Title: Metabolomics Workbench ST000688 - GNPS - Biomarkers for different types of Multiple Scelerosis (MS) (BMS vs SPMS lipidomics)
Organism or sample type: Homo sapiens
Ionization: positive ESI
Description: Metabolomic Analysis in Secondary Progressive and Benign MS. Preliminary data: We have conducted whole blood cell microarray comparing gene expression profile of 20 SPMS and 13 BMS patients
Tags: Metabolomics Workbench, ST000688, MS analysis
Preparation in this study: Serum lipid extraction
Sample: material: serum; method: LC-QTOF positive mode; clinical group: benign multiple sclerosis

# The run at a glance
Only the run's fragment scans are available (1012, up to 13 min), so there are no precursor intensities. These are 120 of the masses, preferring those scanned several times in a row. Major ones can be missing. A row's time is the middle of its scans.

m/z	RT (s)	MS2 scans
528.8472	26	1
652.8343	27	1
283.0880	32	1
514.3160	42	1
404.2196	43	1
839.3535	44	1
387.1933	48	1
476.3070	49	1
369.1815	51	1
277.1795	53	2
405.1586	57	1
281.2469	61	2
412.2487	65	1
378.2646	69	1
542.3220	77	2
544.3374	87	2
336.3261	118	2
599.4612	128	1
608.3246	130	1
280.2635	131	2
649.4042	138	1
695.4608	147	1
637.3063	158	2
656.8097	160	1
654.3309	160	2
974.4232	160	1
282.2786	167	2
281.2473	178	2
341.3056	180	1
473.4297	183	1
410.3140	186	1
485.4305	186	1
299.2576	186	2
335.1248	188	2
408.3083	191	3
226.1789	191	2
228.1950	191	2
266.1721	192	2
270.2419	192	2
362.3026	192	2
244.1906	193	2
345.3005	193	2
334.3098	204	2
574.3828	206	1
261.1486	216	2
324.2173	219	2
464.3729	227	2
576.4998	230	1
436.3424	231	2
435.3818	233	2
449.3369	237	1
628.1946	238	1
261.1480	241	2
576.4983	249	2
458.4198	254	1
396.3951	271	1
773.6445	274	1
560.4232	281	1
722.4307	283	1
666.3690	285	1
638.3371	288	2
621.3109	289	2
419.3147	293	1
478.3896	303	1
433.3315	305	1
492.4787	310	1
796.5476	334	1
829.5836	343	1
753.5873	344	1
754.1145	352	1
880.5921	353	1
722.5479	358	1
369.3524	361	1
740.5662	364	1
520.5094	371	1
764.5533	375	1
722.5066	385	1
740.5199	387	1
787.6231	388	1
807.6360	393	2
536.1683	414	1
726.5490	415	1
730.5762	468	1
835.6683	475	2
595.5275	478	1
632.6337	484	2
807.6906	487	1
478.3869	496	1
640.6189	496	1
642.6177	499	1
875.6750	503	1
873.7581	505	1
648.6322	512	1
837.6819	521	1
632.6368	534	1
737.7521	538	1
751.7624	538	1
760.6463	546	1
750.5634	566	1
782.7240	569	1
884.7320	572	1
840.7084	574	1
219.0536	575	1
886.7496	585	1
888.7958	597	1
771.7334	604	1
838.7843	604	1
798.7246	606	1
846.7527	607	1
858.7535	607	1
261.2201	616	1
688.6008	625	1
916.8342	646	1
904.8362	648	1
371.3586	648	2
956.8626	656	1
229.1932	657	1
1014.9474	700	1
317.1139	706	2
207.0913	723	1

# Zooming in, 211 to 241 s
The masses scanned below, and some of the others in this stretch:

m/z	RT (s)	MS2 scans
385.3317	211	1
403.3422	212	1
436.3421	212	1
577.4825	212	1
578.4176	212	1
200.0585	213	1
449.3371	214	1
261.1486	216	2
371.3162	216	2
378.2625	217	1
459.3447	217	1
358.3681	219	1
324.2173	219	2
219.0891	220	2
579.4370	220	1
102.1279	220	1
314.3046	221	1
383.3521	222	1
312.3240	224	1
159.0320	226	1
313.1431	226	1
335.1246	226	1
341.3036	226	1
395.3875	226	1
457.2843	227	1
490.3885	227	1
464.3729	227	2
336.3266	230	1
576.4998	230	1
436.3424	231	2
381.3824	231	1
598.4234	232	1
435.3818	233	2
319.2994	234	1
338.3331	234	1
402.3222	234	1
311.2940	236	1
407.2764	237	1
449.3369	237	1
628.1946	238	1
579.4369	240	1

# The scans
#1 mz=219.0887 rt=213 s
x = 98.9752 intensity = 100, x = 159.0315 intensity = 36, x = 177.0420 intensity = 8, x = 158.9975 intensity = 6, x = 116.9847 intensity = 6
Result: Reads as metal adduct ion. Confidence 0.71.

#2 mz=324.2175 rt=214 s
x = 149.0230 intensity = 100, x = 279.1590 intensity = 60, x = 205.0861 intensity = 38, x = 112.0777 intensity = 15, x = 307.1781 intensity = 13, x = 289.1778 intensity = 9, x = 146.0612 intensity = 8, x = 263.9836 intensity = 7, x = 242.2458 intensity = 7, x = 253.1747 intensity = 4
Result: Precursor loses C2H7N to 279.1590. Candidate ion formulas, none certain: C18H30NO4+ 0.69. If C18H30NO4+: assigned ions: 289.1778 C18H25O3+, 279.1590 C16H23O4+, 149.0230 C8H5O3+.

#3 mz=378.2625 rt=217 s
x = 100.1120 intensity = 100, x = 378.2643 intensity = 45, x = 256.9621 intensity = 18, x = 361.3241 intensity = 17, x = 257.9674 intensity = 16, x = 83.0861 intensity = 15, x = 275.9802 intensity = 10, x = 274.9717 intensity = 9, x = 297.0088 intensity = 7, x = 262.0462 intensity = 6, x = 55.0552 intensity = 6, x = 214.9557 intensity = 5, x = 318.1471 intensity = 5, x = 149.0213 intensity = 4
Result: Likely formula C22H35NO4 ([M+H]+, ion C22H36NO4+). Confidence 0.82.
Assigned peaks: 55.0552 C4H7+; 83.0861 C6H11+; 100.1120 C6H14N+; 378.2643 precursor

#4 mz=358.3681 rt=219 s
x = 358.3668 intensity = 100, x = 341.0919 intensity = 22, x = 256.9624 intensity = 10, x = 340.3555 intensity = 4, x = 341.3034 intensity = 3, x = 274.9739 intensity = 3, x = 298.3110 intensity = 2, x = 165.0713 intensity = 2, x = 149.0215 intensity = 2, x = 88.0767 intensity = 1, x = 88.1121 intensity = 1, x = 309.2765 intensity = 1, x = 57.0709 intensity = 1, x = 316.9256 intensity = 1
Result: Best ion formula, uncertain: C22H48NO2+.

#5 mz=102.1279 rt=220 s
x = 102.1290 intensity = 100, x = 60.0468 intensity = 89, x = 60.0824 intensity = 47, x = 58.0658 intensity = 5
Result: Best ion formula, uncertain: C6H16N+. Much of the strong signal is not assigned to this ion.

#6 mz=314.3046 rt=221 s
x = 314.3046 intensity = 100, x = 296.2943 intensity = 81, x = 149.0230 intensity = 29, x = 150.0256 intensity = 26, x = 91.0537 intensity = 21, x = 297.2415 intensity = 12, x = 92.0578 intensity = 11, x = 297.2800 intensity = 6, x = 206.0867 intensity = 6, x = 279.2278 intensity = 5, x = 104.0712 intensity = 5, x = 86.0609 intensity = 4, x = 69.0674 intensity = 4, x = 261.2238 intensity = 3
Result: Likely formula C19H39NO2 ([M+H]+, ion C19H40NO2+). Confidence 0.93.
Assigned peaks: 86.0609 C4H8NO+; 91.0537 C7H7+; 104.0712 C4H10NO2+; 296.2943 C19H38NO+ (H2O lost); 297.2800 C19H37O2+ (NH3 lost); 314.3046 precursor
Ranked candidates for C19H39NO2 [M+H]+: 3-hydroxytetradecanoyl amylamine, CCCCCCCCCCCC(O)CC(=O)NCCCCC: 8%; Heptadecanoyl Ethanolamide, CCCCCCCCCCCCCCCCC(=O)NCCO: 3%; other: 89%

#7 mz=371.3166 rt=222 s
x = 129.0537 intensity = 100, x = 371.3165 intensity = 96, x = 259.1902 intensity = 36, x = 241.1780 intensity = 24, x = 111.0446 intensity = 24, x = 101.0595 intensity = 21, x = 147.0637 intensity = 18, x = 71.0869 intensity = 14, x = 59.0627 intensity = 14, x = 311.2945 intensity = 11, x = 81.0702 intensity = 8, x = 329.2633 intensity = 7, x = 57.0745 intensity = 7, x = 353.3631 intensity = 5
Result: Likely formula C22H42O4 ([M+H]+, ion C22H43O4+). Confidence 0.97.
Assigned peaks: 81.0702 C6H9+; 101.0595 C5H9O2+; 111.0446 C6H7O2+; 129.0537 C6H9O3+; 241.1780 C14H25O3+ (C8H18O lost); 259.1902 C14H27O4+ (C8H16 lost); 311.2945 C20H39O2+ (C2H4O2 lost); 371.3165 precursor

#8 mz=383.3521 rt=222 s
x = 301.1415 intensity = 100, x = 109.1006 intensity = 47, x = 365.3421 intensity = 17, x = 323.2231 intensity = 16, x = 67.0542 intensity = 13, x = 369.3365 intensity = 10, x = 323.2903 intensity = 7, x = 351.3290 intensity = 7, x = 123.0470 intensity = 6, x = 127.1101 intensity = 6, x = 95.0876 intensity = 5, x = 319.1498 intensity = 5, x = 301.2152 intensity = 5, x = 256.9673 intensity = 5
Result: Precursor loses H2O to 365.3421. By mass alone: 109.1006 C8H13+, 67.0542 C5H7+.

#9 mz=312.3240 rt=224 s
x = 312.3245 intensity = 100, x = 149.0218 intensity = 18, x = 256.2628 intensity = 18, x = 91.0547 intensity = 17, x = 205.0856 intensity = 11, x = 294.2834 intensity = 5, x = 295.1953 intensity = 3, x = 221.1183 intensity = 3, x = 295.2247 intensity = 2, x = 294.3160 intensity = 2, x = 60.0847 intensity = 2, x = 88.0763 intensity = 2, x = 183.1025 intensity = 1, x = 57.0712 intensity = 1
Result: By mass alone: 91.0547 C7H7+, 88.0763 C4H10NO+. Possible markers: 91.0547 (benzyl or tropylium).

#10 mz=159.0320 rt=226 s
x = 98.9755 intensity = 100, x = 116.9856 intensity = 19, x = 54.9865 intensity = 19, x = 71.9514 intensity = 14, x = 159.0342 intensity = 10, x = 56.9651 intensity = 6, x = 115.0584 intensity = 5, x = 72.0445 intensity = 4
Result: Reads as inorganic or metal-containing ion. Confidence 0.80.

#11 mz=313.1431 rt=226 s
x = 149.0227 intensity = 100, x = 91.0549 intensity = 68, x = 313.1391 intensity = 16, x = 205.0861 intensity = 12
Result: Ion formula C19H21O4+; adduct and structure open. Confidence 1.00.
Assigned peaks: 91.0549 C7H7+; 149.0227 C8H5O3+ (C11H16O lost); 205.0861 C12H13O3+ (C7H8O lost)

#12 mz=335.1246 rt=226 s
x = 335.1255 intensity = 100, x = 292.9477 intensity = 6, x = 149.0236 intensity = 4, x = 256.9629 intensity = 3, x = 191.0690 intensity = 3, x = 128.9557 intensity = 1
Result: Ion formula C19H20NaO4+; adduct and structure open. This ion alone may not settle the call.

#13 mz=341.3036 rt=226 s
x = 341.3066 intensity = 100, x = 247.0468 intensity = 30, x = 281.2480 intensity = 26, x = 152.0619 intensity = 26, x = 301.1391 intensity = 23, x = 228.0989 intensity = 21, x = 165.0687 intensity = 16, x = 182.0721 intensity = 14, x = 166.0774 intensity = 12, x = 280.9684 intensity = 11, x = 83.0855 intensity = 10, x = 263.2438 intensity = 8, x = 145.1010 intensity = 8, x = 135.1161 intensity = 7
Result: Best ion formula, uncertain: C21H41O3+. A better scan would help confirm this.

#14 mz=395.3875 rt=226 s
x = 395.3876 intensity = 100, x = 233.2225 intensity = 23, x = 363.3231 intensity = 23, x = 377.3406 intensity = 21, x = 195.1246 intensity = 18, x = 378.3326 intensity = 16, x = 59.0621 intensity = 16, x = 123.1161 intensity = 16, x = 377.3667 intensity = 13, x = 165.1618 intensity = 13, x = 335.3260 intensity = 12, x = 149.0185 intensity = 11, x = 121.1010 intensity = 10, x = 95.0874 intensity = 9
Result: Ion formula C26H51O2+; adduct and structure open. A better scan would help confirm this.

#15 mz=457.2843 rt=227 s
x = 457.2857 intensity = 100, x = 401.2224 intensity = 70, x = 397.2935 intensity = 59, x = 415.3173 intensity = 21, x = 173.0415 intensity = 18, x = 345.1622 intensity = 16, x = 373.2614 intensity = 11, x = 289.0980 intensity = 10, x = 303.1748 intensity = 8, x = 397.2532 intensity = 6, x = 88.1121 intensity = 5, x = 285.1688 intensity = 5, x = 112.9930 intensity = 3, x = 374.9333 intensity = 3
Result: Precursor loses C4H8 to 401.2224. By mass alone: 88.1121 C5H14N+.

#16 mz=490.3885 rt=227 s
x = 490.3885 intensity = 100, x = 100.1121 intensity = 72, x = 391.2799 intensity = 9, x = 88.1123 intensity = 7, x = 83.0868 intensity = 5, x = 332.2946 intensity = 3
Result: Likely formula C30H51NO4 ([M+H]+, ion C30H52NO4+). Confidence 0.86.
Assigned peaks: 88.1123 C5H14N+; 100.1121 C6H14N+; 332.2946 C22H38NO+ (C8H14O3 lost); 490.3885 precursor

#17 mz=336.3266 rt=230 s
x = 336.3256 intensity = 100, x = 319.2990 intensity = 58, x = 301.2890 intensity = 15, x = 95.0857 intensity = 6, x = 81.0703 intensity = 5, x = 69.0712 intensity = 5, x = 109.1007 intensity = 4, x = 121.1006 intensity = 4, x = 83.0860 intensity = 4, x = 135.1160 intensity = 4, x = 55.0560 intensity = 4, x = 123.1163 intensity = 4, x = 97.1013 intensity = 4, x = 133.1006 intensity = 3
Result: Ion formula C22H42NO+; adduct and structure open. Confidence 0.99.
Assigned peaks: 81.0703 C6H9+; 83.0860 C6H11+; 95.0857 C7H11+; 97.1013 C7H13+; 109.1007 C8H13+; 121.1006 C9H13+; 123.1163 C9H15+; 133.1006 C10H13+; 135.1160 C10H15+; 301.2890 C22H37+ (H2O + NH3 lost); 319.2990 C22H39O+ (NH3 lost); 336.3256 precursor

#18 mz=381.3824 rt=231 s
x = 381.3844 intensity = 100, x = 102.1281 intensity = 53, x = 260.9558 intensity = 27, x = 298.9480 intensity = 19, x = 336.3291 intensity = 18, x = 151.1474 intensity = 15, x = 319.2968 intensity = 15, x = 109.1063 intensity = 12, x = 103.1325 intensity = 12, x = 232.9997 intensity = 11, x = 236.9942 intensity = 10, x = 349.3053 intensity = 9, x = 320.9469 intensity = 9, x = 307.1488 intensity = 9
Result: By mass alone: 151.1474 C11H19+, 102.1281 C6H16N+.

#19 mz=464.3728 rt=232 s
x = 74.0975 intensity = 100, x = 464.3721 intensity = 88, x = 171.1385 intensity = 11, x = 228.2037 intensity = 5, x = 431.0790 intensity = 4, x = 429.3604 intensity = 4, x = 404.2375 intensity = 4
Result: Best ion formula, uncertain: C28H50NO4+. A better scan would help confirm this.

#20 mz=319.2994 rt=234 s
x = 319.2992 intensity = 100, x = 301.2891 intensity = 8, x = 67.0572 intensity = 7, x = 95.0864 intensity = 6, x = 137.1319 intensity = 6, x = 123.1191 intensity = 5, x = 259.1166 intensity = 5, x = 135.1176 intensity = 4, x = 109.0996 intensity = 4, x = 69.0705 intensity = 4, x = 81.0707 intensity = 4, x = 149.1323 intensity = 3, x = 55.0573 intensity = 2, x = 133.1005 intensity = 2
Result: Best ion formula, uncertain: C22H39O+. Confidence 0.80.
Assigned peaks: 69.0705 C5H9+; 81.0707 C6H9+; 95.0864 C7H11+; 133.1005 C10H13+ (C12H26O lost); 135.1176 C10H15+ (C12H24O lost); 137.1319 C10H17+ (C12H22O lost); 149.1323 C11H17+ (C11H22O lost); 301.2891 C22H37+ (H2O lost); 319.2992 precursor

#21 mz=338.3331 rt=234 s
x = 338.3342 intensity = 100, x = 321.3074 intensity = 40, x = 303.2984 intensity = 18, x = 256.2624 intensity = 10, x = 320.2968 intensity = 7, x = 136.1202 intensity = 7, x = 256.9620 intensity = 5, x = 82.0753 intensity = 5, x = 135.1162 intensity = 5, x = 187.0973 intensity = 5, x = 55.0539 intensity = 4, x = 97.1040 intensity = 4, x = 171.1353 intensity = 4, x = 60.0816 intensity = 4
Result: Precursor loses NH3 to 321.3074. By mass alone: 135.1162 C10H15+, 60.0816 C3H10N+, 55.0539 C4H7+.

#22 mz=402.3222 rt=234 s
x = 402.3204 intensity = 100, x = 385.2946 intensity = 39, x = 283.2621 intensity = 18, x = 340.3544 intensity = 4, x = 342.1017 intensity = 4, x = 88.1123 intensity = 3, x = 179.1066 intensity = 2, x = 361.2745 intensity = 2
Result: Best ion formula, uncertain: C22H44NO5+. Confidence 0.69.
Assigned peaks: 88.1123 C5H14N+; 179.1066 C11H15O2+; 283.2621 C18H35O2+ (C4H9NO3 lost); 385.2946 C22H41O5+ (NH3 lost); 402.3204 precursor

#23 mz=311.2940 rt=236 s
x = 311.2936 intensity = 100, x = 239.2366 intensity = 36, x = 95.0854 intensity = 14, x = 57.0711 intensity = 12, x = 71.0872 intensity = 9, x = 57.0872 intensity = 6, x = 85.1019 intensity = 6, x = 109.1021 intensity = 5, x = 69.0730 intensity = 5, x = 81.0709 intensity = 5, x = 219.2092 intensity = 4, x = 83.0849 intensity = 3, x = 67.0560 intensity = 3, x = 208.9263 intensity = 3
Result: Ion formula C20H39O2+; adduct and structure open. Confidence 0.99.
Assigned peaks: 81.0709 C6H9+; 83.0849 C6H11+; 85.1019 C6H13+; 95.0854 C7H11+; 109.1021 C8H13+; 239.2366 C16H31O+ (C4H8O lost); 311.2936 precursor

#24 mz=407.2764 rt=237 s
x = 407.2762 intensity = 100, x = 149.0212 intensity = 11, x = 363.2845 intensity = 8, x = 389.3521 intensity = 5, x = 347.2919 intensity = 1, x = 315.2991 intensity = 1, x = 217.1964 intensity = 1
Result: Best ion formula, uncertain: C22H40NaO5+. A better scan would help confirm this. Confidence 0.84.
Assigned peaks: 149.0212 C6H6NaO3+; 217.1964 C16H25+; 363.2845 C21H40NaO3+ (CO2 lost); 407.2762 precursor

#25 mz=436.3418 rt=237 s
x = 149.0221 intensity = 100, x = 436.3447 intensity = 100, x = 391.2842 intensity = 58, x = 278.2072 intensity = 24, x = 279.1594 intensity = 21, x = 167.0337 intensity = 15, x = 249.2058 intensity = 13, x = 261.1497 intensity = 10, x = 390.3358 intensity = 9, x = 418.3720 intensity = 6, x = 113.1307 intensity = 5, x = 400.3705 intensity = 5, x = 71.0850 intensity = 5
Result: Best ion formula, uncertain: C26H46NO4+. Confidence 0.77.
Assigned peaks: 71.0850 C5H11+; 149.0221 C8H5O3+; 167.0337 C8H7O4+; 249.2058 C13H29O4+ (C13H17N lost); 279.1594 C16H23O4+ (C10H23N lost); 390.3358 C25H44NO2+ (CH2O2 lost); 391.2842 C24H39O4+ (C2H7N lost); 436.3447 precursor

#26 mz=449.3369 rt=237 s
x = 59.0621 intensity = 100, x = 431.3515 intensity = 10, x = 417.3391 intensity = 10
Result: Best ion formula, uncertain: C26H45N2O4+. A better scan would help confirm this.

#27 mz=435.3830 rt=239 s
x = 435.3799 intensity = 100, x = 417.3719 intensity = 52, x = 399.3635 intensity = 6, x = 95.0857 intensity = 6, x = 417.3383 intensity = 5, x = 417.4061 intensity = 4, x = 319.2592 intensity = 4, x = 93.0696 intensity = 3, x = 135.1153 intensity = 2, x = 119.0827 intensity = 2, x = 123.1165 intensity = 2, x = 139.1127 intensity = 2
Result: Ion formula C28H51O3+; adduct and structure open. Confidence 0.91.
Assigned peaks: 93.0696 C7H9+; 95.0857 C7H11+; 123.1165 C9H15+; 399.3635 C28H47O+ (2 H2O lost); 417.3719 C28H49O2+ (H2O lost); 435.3799 precursor

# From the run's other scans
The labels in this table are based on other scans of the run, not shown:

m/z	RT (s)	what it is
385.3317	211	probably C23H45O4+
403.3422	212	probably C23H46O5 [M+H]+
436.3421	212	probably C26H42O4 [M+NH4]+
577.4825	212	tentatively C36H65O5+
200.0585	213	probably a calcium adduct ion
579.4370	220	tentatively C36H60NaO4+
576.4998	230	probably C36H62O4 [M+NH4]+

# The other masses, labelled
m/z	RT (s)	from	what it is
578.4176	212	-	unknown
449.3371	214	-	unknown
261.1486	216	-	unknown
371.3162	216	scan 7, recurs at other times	probably C22H42O4 [M+H]+ (perhaps background, or a peak's tail)
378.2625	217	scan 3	probably C22H35NO4 [M+H]+
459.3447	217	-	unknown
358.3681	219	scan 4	tentatively C22H48NO2+
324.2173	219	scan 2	unknown
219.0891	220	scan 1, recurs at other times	probably a metal adduct ion (perhaps background, or a peak's tail)
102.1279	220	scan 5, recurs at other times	tentatively C6H16N+ (the spectrum may be mixed) (perhaps background, or a peak's tail)
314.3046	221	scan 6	probably C19H39NO2 [M+H]+
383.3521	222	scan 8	unknown
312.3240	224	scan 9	unknown
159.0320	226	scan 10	probably an inorganic or metal-containing ion
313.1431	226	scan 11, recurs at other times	C19H21O4+ (perhaps background, or a peak's tail)
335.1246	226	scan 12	probably C19H20NaO4+
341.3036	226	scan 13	tentatively C21H41O3+
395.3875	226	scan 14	probably C26H51O2+
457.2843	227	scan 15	unknown
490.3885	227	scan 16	probably C30H51NO4 [M+H]+
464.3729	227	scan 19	tentatively C28H50NO4+
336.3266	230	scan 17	C22H42NO+
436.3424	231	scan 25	tentatively C26H46NO4+
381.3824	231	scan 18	unknown
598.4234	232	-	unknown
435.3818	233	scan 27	C28H51O3+
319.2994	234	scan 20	tentatively C22H39O+
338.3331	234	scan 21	unknown
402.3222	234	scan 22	tentatively C22H44NO5+
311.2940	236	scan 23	C20H39O2+
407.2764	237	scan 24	tentatively C22H40NaO5+
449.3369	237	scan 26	tentatively C26H45N2O4+
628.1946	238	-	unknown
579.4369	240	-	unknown